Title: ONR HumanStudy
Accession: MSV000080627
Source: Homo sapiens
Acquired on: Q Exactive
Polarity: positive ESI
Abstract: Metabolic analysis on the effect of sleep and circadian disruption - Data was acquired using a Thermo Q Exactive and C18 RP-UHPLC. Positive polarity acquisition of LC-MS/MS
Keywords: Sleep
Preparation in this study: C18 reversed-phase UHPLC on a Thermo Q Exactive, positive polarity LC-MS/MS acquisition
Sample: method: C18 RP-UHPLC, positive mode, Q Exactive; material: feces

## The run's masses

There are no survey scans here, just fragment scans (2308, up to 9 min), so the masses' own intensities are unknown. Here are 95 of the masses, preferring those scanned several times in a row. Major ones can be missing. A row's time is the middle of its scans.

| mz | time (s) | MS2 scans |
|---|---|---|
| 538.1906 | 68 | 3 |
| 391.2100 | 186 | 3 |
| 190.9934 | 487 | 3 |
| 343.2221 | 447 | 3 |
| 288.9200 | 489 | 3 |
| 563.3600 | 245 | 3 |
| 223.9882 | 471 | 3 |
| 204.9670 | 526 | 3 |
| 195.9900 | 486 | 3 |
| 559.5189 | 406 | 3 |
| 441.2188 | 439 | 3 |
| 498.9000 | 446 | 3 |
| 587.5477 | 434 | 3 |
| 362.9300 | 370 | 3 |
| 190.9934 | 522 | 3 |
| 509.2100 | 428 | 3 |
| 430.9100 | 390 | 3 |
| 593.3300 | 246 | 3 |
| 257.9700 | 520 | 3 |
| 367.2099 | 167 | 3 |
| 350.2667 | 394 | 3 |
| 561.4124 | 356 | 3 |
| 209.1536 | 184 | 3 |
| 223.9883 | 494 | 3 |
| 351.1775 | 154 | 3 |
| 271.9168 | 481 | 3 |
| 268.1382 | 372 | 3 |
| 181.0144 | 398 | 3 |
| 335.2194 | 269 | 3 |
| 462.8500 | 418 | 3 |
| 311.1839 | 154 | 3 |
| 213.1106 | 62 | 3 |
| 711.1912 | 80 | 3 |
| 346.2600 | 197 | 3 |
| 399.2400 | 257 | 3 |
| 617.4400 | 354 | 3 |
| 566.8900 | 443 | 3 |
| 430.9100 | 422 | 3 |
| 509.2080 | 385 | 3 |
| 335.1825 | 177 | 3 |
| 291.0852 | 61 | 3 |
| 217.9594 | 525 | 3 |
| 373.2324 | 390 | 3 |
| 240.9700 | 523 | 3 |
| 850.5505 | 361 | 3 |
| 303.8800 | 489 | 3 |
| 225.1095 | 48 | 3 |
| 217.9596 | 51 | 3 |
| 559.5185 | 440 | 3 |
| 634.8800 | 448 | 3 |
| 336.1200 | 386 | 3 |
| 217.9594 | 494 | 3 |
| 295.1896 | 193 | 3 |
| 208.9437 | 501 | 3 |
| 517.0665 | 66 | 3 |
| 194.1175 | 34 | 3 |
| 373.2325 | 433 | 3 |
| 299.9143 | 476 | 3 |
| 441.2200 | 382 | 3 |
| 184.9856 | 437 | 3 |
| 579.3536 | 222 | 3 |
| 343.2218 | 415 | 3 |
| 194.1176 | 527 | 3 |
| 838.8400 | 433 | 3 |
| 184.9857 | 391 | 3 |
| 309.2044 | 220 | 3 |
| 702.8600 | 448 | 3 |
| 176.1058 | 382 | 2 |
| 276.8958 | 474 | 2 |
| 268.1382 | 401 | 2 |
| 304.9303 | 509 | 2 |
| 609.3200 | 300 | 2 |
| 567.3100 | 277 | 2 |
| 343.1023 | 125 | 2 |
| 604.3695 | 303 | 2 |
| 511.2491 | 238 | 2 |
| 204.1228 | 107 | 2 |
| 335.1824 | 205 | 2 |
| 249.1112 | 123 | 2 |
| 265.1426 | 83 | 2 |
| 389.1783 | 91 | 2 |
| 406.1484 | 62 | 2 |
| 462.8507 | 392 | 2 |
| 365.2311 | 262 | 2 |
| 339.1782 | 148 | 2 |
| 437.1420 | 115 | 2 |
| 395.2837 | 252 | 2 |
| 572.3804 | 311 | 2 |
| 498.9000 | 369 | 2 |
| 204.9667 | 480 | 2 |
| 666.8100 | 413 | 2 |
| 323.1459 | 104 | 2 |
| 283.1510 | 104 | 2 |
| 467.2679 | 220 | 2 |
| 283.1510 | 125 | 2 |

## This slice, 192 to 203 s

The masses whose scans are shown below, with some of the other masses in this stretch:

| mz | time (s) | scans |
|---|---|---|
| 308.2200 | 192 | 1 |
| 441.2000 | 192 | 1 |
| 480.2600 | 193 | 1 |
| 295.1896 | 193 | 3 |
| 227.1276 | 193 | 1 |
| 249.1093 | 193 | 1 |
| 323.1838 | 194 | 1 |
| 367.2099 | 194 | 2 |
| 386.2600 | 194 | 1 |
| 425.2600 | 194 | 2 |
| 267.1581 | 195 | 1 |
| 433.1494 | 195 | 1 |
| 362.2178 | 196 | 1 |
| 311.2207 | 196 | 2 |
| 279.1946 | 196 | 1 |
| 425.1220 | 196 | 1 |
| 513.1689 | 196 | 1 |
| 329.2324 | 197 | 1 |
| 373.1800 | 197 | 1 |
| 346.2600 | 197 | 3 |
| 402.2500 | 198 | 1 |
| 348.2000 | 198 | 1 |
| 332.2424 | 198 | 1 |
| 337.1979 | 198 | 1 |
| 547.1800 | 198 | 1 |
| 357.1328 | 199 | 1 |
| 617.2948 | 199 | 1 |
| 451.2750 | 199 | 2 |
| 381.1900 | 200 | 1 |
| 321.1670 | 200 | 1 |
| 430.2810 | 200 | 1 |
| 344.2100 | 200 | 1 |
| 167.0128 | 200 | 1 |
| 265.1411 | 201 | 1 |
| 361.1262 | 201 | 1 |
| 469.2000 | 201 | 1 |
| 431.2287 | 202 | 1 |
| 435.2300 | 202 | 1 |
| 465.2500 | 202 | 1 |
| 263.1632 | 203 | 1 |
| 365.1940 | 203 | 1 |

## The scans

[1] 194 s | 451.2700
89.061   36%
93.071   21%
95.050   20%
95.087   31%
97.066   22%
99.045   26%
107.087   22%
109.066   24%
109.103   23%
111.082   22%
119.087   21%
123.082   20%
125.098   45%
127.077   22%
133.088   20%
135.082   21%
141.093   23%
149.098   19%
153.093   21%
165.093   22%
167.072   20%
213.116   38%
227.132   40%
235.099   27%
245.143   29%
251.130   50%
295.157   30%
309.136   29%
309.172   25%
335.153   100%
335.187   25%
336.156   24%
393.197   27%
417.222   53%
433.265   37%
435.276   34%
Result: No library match. No confident formula. Small ions: 95.087 C7H11+, 95.050 C6H7O+, 93.071 C7H9+, 89.061 C4H9O2+. Often a marker: 89.061 (polyethylene glycol unit); isomers are possible.

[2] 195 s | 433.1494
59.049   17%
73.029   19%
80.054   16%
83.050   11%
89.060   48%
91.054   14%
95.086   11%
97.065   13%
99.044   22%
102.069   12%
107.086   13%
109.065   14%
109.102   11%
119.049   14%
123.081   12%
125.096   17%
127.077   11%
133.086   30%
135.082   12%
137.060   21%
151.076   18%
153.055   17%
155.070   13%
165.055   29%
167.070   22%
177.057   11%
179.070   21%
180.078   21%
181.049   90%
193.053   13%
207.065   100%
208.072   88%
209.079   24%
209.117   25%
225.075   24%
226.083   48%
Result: C22H25O9+; most likely C22H24O9 as [M+H]+. No structure assigned. Confidence 0.80.
Peak formulas, by exact mass: m/z 226.083 C11H14O5+•; m/z 225.075 C11H13O5+; m/z 209.117 C12H17O3+; m/z 209.079 C11H13O4+; m/z 208.072 C11H12O4+•; m/z 207.065 C11H11O4+; m/z 181.049 C9H9O4+; m/z 180.078 C10H12O3+•; m/z 179.070 C10H11O3+; m/z 167.070 C9H11O3+; m/z 165.055 C9H9O3+; m/z 155.070 C8H11O3+; m/z 153.055 C8H9O3+; m/z 151.076 C9H11O2+; m/z 137.060 C8H9O2+; m/z 133.086 C6H13O3+; m/z 119.049 C8H7O+; m/z 109.102 C8H13+; m/z 109.065 C7H9O+; m/z 107.086 C8H11+; m/z 99.044 C5H7O2+; m/z 97.065 C6H9O+; m/z 95.086 C7H11+; m/z 91.054 C7H7+; m/z 89.060 C4H9O2+; m/z 83.050 C5H7O+; m/z 73.029 C3H5O2+; m/z 59.049 C3H7O+
Ranked candidates for C22H24O9 [M+H]+: COc1cc(C(C)=O)ccc1OC(CO)C(=O)c1cc(OC)c(OC(C)=O)c(OC)c1, p=0.12; COc1cc(C(=O)C(CO)Oc2c(OC)cc(C=CC=O)cc2OC)cc(OC)c1O (in silico), p=0.11; none of these, p=0.77

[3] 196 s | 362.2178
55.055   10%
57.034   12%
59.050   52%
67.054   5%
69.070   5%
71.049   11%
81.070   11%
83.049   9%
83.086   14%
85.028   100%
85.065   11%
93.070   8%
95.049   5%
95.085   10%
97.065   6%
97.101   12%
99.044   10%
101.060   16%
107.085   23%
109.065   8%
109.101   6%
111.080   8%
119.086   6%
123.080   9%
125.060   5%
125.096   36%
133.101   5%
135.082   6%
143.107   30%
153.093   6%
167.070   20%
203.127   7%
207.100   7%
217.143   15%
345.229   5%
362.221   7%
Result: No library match. Formula candidates: C17H32NO7+, score 0.70. Assuming C17H32NO7+: assigned ions: 217.143 C11H21O4+, 203.127 C10H19O4+, 167.070 C9H11O3+, 143.107 C8H15O2+, 133.101 C10H13+, 125.060 C7H9O2+, 119.086 C9H11+, 111.080 C7H11O+, 109.101 C8H13+, 109.065 C7H9O+, 107.085 C8H11+, 101.060 C5H9O2+, 99.044 C5H7O2+, 97.101 C7H13+, 97.065 C6H9O+, 95.085 C7H11+, 95.049 C6H7O+, 93.070 C7H9+, 85.065 C5H9O+, 85.028 C4H5O2+, 83.086 C6H11+, 83.049 C5H7O+, 81.070 C6H9+, 71.049 C4H7O+, 69.070 C5H9+, 67.054 C5H7+, 59.050 C3H7O+, 57.034 C3H5O+, 55.055 C4H7+.

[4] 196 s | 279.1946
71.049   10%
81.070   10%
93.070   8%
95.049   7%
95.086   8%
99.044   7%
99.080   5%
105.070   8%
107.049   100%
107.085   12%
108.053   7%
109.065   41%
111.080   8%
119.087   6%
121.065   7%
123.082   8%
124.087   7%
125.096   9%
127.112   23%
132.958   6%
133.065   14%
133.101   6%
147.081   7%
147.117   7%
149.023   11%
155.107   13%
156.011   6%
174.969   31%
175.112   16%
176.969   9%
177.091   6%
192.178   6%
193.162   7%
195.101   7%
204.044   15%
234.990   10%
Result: Ion formula probably C17H27O3+. Confidence 0.51.
Peak formulas, by exact mass: m/z 195.101 C11H15O3+ (loss of C6H12); m/z 177.091 C11H13O2+ (loss of C6H14O); m/z 175.112 C12H15O+ (loss of C5H12O2); m/z 155.107 C9H15O2+ (loss of C8H12O); m/z 147.117 C11H15+ (loss of C6H12O3); m/z 147.081 C10H11O+ (loss of C7H16O2); m/z 133.101 C10H13+ (loss of C7H14O3); m/z 133.065 C9H9O+ (loss of C8H18O2); m/z 127.112 C8H15O+ (loss of C9H12O2); m/z 121.065 C8H9O+ (loss of C9H18O2); m/z 111.080 C7H11O+ (loss of C10H16O2); m/z 109.065 C7H9O+ (loss of C10H18O2); m/z 107.085 C8H11+ (loss of C9H16O3); m/z 107.049 C7H7O+ (loss of C10H20O2); m/z 105.070 C8H9+ (loss of C9H18O3); m/z 99.080 C6H11O+ (loss of C11H16O2); m/z 99.044 C5H7O2+ (loss of C12H20O); m/z 95.086 C7H11+ (loss of C10H16O3); m/z 95.049 C6H7O+ (loss of C11H20O2); m/z 93.070 C7H9+ (loss of C10H18O3); m/z 81.070 C6H9+ (loss of C11H18O3); m/z 71.049 C4H7O+
Ranked candidates for C17H26O3 [M+H]+: 11-(4-hydroxyphenyl)undecanoic acid, O=C(O)CCCCCCCCCCc1ccc(O)cc1, p=0.21; CCC=CC=CC1(C)OC(OC)=C(CCCCC)C1=O, p=0.04; none of these, p=0.75

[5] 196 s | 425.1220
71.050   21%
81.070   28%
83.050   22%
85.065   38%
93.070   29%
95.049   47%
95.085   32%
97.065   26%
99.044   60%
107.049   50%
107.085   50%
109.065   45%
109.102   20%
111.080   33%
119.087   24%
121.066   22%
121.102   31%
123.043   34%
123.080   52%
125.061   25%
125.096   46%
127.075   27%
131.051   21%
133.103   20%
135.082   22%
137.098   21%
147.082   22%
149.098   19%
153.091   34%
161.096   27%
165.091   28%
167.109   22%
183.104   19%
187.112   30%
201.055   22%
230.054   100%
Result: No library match. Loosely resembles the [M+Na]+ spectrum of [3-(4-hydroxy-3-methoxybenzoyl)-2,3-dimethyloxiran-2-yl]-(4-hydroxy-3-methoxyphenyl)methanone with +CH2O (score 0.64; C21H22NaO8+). No confident formula. Small ions: 125.061 C7H9O2+, 107.085 C8H11+, 95.085 C7H11+, 93.070 C7H9+, 83.050 C5H7O+, 81.070 C6H9+, 71.050 C4H7O+.

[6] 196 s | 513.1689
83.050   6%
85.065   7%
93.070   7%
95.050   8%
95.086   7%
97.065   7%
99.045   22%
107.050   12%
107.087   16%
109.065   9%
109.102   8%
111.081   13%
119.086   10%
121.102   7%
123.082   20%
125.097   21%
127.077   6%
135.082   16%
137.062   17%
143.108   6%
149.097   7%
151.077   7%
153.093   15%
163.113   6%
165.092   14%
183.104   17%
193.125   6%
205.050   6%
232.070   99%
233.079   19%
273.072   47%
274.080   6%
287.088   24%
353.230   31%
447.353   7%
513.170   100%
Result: Reads as metal adduct ion. Confidence 0.50.

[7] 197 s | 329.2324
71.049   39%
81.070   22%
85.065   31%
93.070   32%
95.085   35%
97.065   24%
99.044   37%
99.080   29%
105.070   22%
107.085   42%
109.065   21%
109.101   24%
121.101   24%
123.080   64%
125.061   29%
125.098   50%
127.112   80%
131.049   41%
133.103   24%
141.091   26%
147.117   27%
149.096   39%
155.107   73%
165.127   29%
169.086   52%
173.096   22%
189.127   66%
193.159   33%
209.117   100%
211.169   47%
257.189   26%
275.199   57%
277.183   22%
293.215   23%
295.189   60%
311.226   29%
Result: C18H33O5+; most likely C18H32O5 as [M+H]+. No structure assigned. Confidence 0.83.
Peak formulas, by exact mass: m/z 295.189 C17H27O4+; m/z 275.199 C18H27O2+ (loss of 3 H2O); m/z 257.189 C18H25O+; m/z 211.169 C13H23O2+ (loss of C5H10O3); m/z 193.159 C13H21O+ (loss of C5H12O4); m/z 173.096 C12H13O+; m/z 169.086 C9H13O3+ (loss of C9H20O2); m/z 165.127 C11H17O+ (loss of C7H16O4); m/z 155.107 C9H15O2+ (loss of C9H18O3); m/z 149.096 C10H13O+; m/z 147.117 C11H15+; m/z 141.091 C8H13O2+ (loss of C10H20O3); m/z 131.049 C9H7O+; m/z 127.112 C8H15O+; m/z 121.101 C9H13+; m/z 109.101 C8H13+; m/z 109.065 C7H9O+; m/z 107.085 C8H11+; m/z 105.070 C8H9+; m/z 99.080 C6H11O+; m/z 99.044 C5H7O2+; m/z 97.065 C6H9O+; m/z 95.085 C7H11+; m/z 93.070 C7H9+; m/z 85.065 C5H9O+; m/z 81.070 C6H9+; m/z 71.049 C4H7O+

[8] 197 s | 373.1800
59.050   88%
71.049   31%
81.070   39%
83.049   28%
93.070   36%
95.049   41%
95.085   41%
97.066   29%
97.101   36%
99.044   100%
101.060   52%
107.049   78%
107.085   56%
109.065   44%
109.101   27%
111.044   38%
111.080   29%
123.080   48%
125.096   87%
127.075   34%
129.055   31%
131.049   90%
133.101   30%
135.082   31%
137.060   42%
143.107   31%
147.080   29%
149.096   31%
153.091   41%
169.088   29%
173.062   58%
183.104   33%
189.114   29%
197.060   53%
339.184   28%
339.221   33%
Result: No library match. Formula candidates: C25H25O3+, score 0.56. Assuming C25H25O3+: fragment formulas: 197.060 C13H9O2+, 153.091 C9H13O2+, 149.096 C10H13O+, 147.080 C10H11O+, 143.107 C8H15O2+, 137.060 C8H9O2+, 133.101 C10H13+, 131.049 C9H7O+, 129.055 C6H9O3+, 127.075 C7H11O2+, 111.080 C7H11O+, 111.044 C6H7O2+, 109.101 C8H13+, 109.065 C7H9O+, 107.085 C8H11+, 107.049 C7H7O+, 101.060 C5H9O2+, 99.044 C5H7O2+, 97.101 C7H13+, 97.066 C6H9O+, 95.085 C7H11+, 95.049 C6H7O+, 93.070 C7H9+, 83.049 C5H7O+, 81.070 C6H9+, 71.049 C4H7O+, 59.050 C3H7O+.

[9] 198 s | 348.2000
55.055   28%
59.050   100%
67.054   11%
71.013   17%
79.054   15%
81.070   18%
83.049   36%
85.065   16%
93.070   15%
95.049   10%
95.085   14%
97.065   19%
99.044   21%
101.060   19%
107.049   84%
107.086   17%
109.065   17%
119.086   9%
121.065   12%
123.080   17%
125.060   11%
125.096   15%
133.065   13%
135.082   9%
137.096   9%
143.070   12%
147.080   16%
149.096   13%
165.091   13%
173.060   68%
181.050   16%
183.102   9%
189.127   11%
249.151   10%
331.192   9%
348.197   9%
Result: Ion formula probably C16H30NO7+. Confidence 0.59.
Peak formulas, by exact mass: m/z 189.127 C13H17O+; m/z 183.102 C10H15O3+ (loss of C6H15NO4); m/z 181.050 C9H9O4+; m/z 173.060 C11H9O2+; m/z 165.091 C10H13O2+; m/z 149.096 C10H13O+; m/z 147.080 C10H11O+; m/z 143.070 C7H11O3+; m/z 137.096 C9H13O+; m/z 133.065 C9H9O+; m/z 125.060 C7H9O2+; m/z 121.065 C8H9O+; m/z 119.086 C9H11+; m/z 109.065 C7H9O+; m/z 107.086 C8H11+; m/z 107.049 C7H7O+; m/z 101.060 C5H9O2+; m/z 99.044 C5H7O2+; m/z 97.065 C6H9O+; m/z 95.085 C7H11+; m/z 95.049 C6H7O+; m/z 93.070 C7H9+; m/z 85.065 C5H9O+; m/z 83.049 C5H7O+; m/z 81.070 C6H9+; m/z 79.054 C6H7+; m/z 71.013 C3H3O2+; m/z 67.054 C5H7+; m/z 59.050 C3H7O+; m/z 55.055 C4H7+

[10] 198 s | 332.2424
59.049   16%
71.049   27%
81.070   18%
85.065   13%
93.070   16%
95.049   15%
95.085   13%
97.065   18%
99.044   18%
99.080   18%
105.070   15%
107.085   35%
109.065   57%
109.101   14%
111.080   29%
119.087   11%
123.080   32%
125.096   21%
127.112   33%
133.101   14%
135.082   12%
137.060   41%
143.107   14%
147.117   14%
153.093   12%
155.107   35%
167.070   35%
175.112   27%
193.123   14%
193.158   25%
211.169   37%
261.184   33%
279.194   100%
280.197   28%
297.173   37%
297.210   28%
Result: C17H34NO5+; most likely C17H30O5 as [M+NH4]+. No structure assigned. Confidence 0.76.
Peak formulas, by exact mass: m/z 279.194 C17H27O3+ (loss of 2 H2O + NH3); m/z 261.184 C17H25O2+; m/z 211.169 C13H23O2+ (loss of C4H11NO3); m/z 175.112 C12H15O+; m/z 167.070 C9H11O3+; m/z 155.107 C9H15O2+ (loss of C8H19NO3); m/z 147.117 C11H15+; m/z 143.107 C8H15O2+ (loss of C9H19NO3); m/z 137.060 C8H9O2+; m/z 133.101 C10H13+; m/z 127.112 C8H15O+; m/z 119.087 C9H11+; m/z 111.080 C7H11O+; m/z 109.101 C8H13+; m/z 109.065 C7H9O+; m/z 107.085 C8H11+; m/z 105.070 C8H9+; m/z 99.080 C6H11O+; m/z 99.044 C5H7O2+; m/z 97.065 C6H9O+; m/z 95.085 C7H11+; m/z 95.049 C6H7O+; m/z 93.070 C7H9+; m/z 85.065 C5H9O+; m/z 81.070 C6H9+; m/z 71.049 C4H7O+; m/z 59.049 C3H7O+

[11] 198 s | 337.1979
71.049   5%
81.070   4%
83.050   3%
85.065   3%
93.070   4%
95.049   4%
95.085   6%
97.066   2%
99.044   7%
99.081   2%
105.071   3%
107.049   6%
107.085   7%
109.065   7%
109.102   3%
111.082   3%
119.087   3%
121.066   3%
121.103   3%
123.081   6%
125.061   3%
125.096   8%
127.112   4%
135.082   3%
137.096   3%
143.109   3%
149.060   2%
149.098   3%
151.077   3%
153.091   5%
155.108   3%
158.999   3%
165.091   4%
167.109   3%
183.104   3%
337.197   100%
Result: Elutes with scan 10, and the two masses fit one molecule, C17H30O5, as [M+NH4]+ there and [M+Na]+ here. So this ion is probably C17H30NaO5+.
Peak formulas, by exact mass: m/z 337.197 C17H30NaO5+ precursor; m/z 165.091 C10H13O2+; m/z 153.091 C9H13O2+ (loss of C8H17NaO3); m/z 149.060 C9H9O2+; m/z 137.096 C9H13O+; m/z 127.112 C8H15O+; m/z 109.102 C8H13+; m/z 109.065 C7H9O+; m/z 107.085 C8H11+; m/z 107.049 C7H7O+; m/z 99.081 C6H11O+; m/z 99.044 C5H7O2+; m/z 97.066 C6H9O+; m/z 95.085 C7H11+; m/z 95.049 C6H7O+; m/z 93.070 C7H9+; m/z 85.065 C5H9O+; m/z 83.050 C5H7O+; m/z 81.070 C6H9+; m/z 71.049 C4H7O+

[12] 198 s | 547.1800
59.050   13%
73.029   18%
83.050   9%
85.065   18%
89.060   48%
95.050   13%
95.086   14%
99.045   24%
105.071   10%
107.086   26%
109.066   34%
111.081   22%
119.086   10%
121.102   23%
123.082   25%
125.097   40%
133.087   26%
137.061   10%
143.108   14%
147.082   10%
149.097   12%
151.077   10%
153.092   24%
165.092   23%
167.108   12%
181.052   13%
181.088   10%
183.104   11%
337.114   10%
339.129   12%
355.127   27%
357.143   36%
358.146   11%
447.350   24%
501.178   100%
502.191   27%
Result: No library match. No confident formula. Small ions: 119.086 C9H11+, 111.081 C7H11O+, 107.086 C8H11+, 105.071 C8H9+, 99.045 C5H7O2+, 95.086 C7H11+, 95.050 C6H7O+, 89.060 C4H9O2+, 83.050 C5H7O+, 73.029 C3H5O2+, 59.050 C3H7O+. Often a marker: 89.060 (polyethylene glycol unit); isomers are possible.

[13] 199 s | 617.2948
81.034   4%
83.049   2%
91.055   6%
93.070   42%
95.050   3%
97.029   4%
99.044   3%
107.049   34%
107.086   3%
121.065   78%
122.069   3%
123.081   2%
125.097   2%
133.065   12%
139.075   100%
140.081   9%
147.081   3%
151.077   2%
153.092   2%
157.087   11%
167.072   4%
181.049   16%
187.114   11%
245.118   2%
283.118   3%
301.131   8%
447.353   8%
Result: Ion formula probably C33H45O11+. Confidence 0.79.
Peak formulas, by exact mass: m/z 181.049 C9H9O4+; m/z 139.075 C8H11O2+; m/z 133.065 C9H9O+; m/z 121.065 C8H9O+; m/z 107.049 C7H7O+; m/z 93.070 C7H9+; m/z 91.055 C7H7+

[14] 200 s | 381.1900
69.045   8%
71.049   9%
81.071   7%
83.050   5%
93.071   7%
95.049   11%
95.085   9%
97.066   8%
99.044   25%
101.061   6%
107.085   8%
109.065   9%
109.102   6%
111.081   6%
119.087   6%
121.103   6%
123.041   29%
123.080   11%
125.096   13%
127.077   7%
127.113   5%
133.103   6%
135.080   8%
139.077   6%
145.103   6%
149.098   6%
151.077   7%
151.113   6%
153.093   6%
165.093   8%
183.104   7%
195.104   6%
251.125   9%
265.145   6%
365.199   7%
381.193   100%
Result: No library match. No confident formula. Small ions: 111.081 C7H11O+, 109.102 C8H13+, 107.085 C8H11+, 101.061 C5H9O2+, 97.066 C6H9O+, 95.085 C7H11+, 93.071 C7H9+, 83.050 C5H7O+, 81.071 C6H9+, 69.045 C3H5N2+.

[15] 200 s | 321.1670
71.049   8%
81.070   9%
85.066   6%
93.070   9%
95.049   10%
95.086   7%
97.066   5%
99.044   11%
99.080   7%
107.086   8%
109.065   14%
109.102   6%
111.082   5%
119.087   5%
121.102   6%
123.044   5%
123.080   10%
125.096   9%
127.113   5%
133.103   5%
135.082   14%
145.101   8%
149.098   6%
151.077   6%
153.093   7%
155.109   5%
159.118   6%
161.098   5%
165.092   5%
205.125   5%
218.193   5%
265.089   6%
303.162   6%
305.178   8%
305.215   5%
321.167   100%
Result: Ion formula probably C16H26NaO5+. This scan alone may not settle the call.

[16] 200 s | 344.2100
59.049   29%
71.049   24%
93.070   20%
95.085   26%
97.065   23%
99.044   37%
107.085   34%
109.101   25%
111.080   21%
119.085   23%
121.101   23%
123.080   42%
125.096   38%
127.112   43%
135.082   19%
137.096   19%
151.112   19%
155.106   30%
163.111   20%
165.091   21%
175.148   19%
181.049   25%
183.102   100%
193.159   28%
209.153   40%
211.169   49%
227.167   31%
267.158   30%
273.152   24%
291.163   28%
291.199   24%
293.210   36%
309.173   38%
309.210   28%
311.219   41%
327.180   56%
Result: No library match. No confident formula. Losses from the precursor: H2O + NH3 to 309.173. Small ions: 121.101 C9H13+, 119.085 C9H11+, 109.101 C8H13+, 107.085 C8H11+, 95.085 C7H11+, 93.070 C7H9+, 59.049 C3H7O+.

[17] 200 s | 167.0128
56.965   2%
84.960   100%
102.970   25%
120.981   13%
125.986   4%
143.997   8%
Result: Reads as inorganic or metal-containing ion. Confidence 0.80.

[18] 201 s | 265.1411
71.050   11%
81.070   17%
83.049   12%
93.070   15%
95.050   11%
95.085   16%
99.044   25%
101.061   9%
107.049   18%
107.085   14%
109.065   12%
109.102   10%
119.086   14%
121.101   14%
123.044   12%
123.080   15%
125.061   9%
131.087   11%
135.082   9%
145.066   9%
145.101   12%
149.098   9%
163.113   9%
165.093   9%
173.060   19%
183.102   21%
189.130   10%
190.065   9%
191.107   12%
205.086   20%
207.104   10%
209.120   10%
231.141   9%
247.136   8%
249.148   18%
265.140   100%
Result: Ion formula probably C13H22NaO4+. This ion alone may not settle the call. Confidence 0.60.
Peak formulas, by exact mass: m/z 265.140 C13H22NaO4+ precursor; m/z 191.107 C12H15O2+; m/z 183.102 C10H15O3+ (loss of C3H7NaO); m/z 145.101 C11H13+; m/z 123.044 C7H7O2+; m/z 121.101 C9H13+ (loss of C4H9NaO4); m/z 119.086 C9H11+; m/z 109.102 C8H13+ (loss of C5H9NaO4); m/z 109.065 C7H9O+ (loss of C6H13NaO3); m/z 107.085 C8H11+ (loss of C5H11NaO4); m/z 107.049 C7H7O+; m/z 101.061 C5H9O2+ (loss of C8H13NaO2); m/z 99.044 C5H7O2+ (loss of C8H15NaO2); m/z 95.085 C7H11+ (loss of C6H11NaO4); m/z 95.050 C6H7O+ (loss of C7H15NaO3); m/z 93.070 C7H9+ (loss of C6H13NaO4); m/z 83.049 C5H7O+ (loss of C8H15NaO3); m/z 81.070 C6H9+ (loss of C7H13NaO4); m/z 71.050 C4H7O+ (loss of C9H15NaO3)

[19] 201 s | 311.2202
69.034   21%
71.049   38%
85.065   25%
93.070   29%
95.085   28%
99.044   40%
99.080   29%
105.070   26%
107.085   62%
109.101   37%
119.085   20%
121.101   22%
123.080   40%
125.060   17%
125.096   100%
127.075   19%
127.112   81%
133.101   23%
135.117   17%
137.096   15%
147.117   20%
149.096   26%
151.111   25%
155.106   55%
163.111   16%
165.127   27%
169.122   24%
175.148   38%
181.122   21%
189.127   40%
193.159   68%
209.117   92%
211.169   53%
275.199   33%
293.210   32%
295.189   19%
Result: Appears at about the same time as scan 7, and together they fit one molecule, C18H32O5, as [M+H]+ there and [M+H-H2O]+ here. That would make the ion C18H31O4+.
Peak formulas, by exact mass: m/z 295.189 C17H27O4+ (loss of CH4); m/z 293.210 C18H29O3+ (loss of H2O); m/z 275.199 C18H27O2+ (loss of 2 H2O); m/z 211.169 C13H23O2+ (loss of C5H8O2); m/z 209.117 C12H17O3+ (loss of C6H14O); m/z 193.159 C13H21O+ (loss of C5H10O3); m/z 181.122 C11H17O2+ (loss of C7H14O2); m/z 175.148 C13H19+ (loss of C5H12O4); m/z 169.122 C10H17O2+ (loss of C8H14O2); m/z 165.127 C11H17O+ (loss of C7H14O3); m/z 163.111 C11H15O+ (loss of C7H16O3); m/z 155.106 C9H15O2+ (loss of C9H16O2); m/z 151.111 C10H15O+ (loss of C8H16O3); m/z 149.096 C10H13O+ (loss of C8H18O3); m/z 147.117 C11H15+ (loss of C7H16O4); m/z 137.096 C9H13O+ (loss of C9H18O3); m/z 135.117 C10H15+ (loss of C8H16O4); m/z 133.101 C10H13+ (loss of C8H18O4); m/z 127.112 C8H15O+ (loss of C10H16O3); m/z 127.075 C7H11O2+ (loss of C11H20O2); m/z 125.060 C7H9O2+ (loss of C11H22O2); m/z 121.101 C9H13+ (loss of C9H18O4); m/z 119.085 C9H11+ (loss of C9H20O4); m/z 109.101 C8H13+; m/z 107.085 C8H11+; m/z 105.070 C8H9+; m/z 99.080 C6H11O+; m/z 99.044 C5H7O2+; m/z 95.085 C7H11+; m/z 93.070 C7H9+; m/z 85.065 C5H9O+; m/z 71.049 C4H7O+; m/z 69.034 C4H5O+

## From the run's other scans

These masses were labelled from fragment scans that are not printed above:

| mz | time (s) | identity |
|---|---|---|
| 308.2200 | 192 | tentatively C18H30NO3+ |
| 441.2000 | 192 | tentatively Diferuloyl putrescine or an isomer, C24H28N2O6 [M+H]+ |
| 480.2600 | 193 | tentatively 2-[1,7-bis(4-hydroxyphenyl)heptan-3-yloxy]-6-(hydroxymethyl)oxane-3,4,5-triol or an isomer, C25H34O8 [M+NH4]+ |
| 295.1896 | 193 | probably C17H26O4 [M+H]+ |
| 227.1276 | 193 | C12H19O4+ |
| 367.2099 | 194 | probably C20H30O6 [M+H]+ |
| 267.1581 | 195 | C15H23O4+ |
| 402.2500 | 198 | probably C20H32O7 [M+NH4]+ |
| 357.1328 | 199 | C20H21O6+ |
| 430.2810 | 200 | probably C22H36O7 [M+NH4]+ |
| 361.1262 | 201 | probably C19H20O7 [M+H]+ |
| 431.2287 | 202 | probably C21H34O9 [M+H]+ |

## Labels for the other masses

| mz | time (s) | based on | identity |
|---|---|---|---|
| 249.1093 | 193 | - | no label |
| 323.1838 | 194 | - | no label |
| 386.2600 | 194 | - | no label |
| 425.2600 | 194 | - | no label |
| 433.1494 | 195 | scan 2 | probably C22H24O9 [M+H]+ |
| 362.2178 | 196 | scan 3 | no label |
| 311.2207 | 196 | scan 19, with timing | probably [M+H-H2O]+ of the molecule that gives 329.2324 (C18H32O5) |
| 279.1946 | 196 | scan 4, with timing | probably [M+H-2H2O]+ of the molecule that gives 332.2424 (C17H30O5) |
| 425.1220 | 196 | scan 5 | no label |
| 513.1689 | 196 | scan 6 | probably a metal adduct ion |
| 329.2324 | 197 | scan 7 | probably C18H32O5 [M+H]+ |
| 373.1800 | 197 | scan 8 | no label |
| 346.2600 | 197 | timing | probably [M+NH4]+ of the molecule that gives 329.2324 (C18H32O5) |
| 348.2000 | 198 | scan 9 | tentatively C16H30NO7+ |
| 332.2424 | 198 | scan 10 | probably C17H30O5 [M+NH4]+ |
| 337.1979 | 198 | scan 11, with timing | probably [M+Na]+ of the molecule that gives 332.2424 (C17H30O5) |
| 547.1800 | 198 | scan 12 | no label |
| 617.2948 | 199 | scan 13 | tentatively C33H45O11+ |
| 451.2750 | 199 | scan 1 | no label |
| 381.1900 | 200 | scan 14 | no label |
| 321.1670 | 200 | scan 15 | tentatively C16H26NaO5+ |
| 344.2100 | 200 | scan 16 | no label |
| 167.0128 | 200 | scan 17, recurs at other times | probably an inorganic or metal-containing ion (perhaps background, or a peak's tail) |
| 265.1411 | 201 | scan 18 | tentatively C13H22NaO4+ |
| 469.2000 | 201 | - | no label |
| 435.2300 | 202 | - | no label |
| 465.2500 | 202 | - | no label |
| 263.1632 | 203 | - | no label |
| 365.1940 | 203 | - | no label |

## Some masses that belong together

- At 197 s, 3 masses probably come from one molecule, C18H32O5: 329.2324 [M+H]+, 346.2600 [M+NH4]+ and 311.2207 [M+H-H2O]+.
- At 198 s, 3 masses probably come from one molecule, C17H30O5: 332.2424 [M+NH4]+, 337.1979 [M+Na]+ and 279.1946 [M+H-2H2O]+.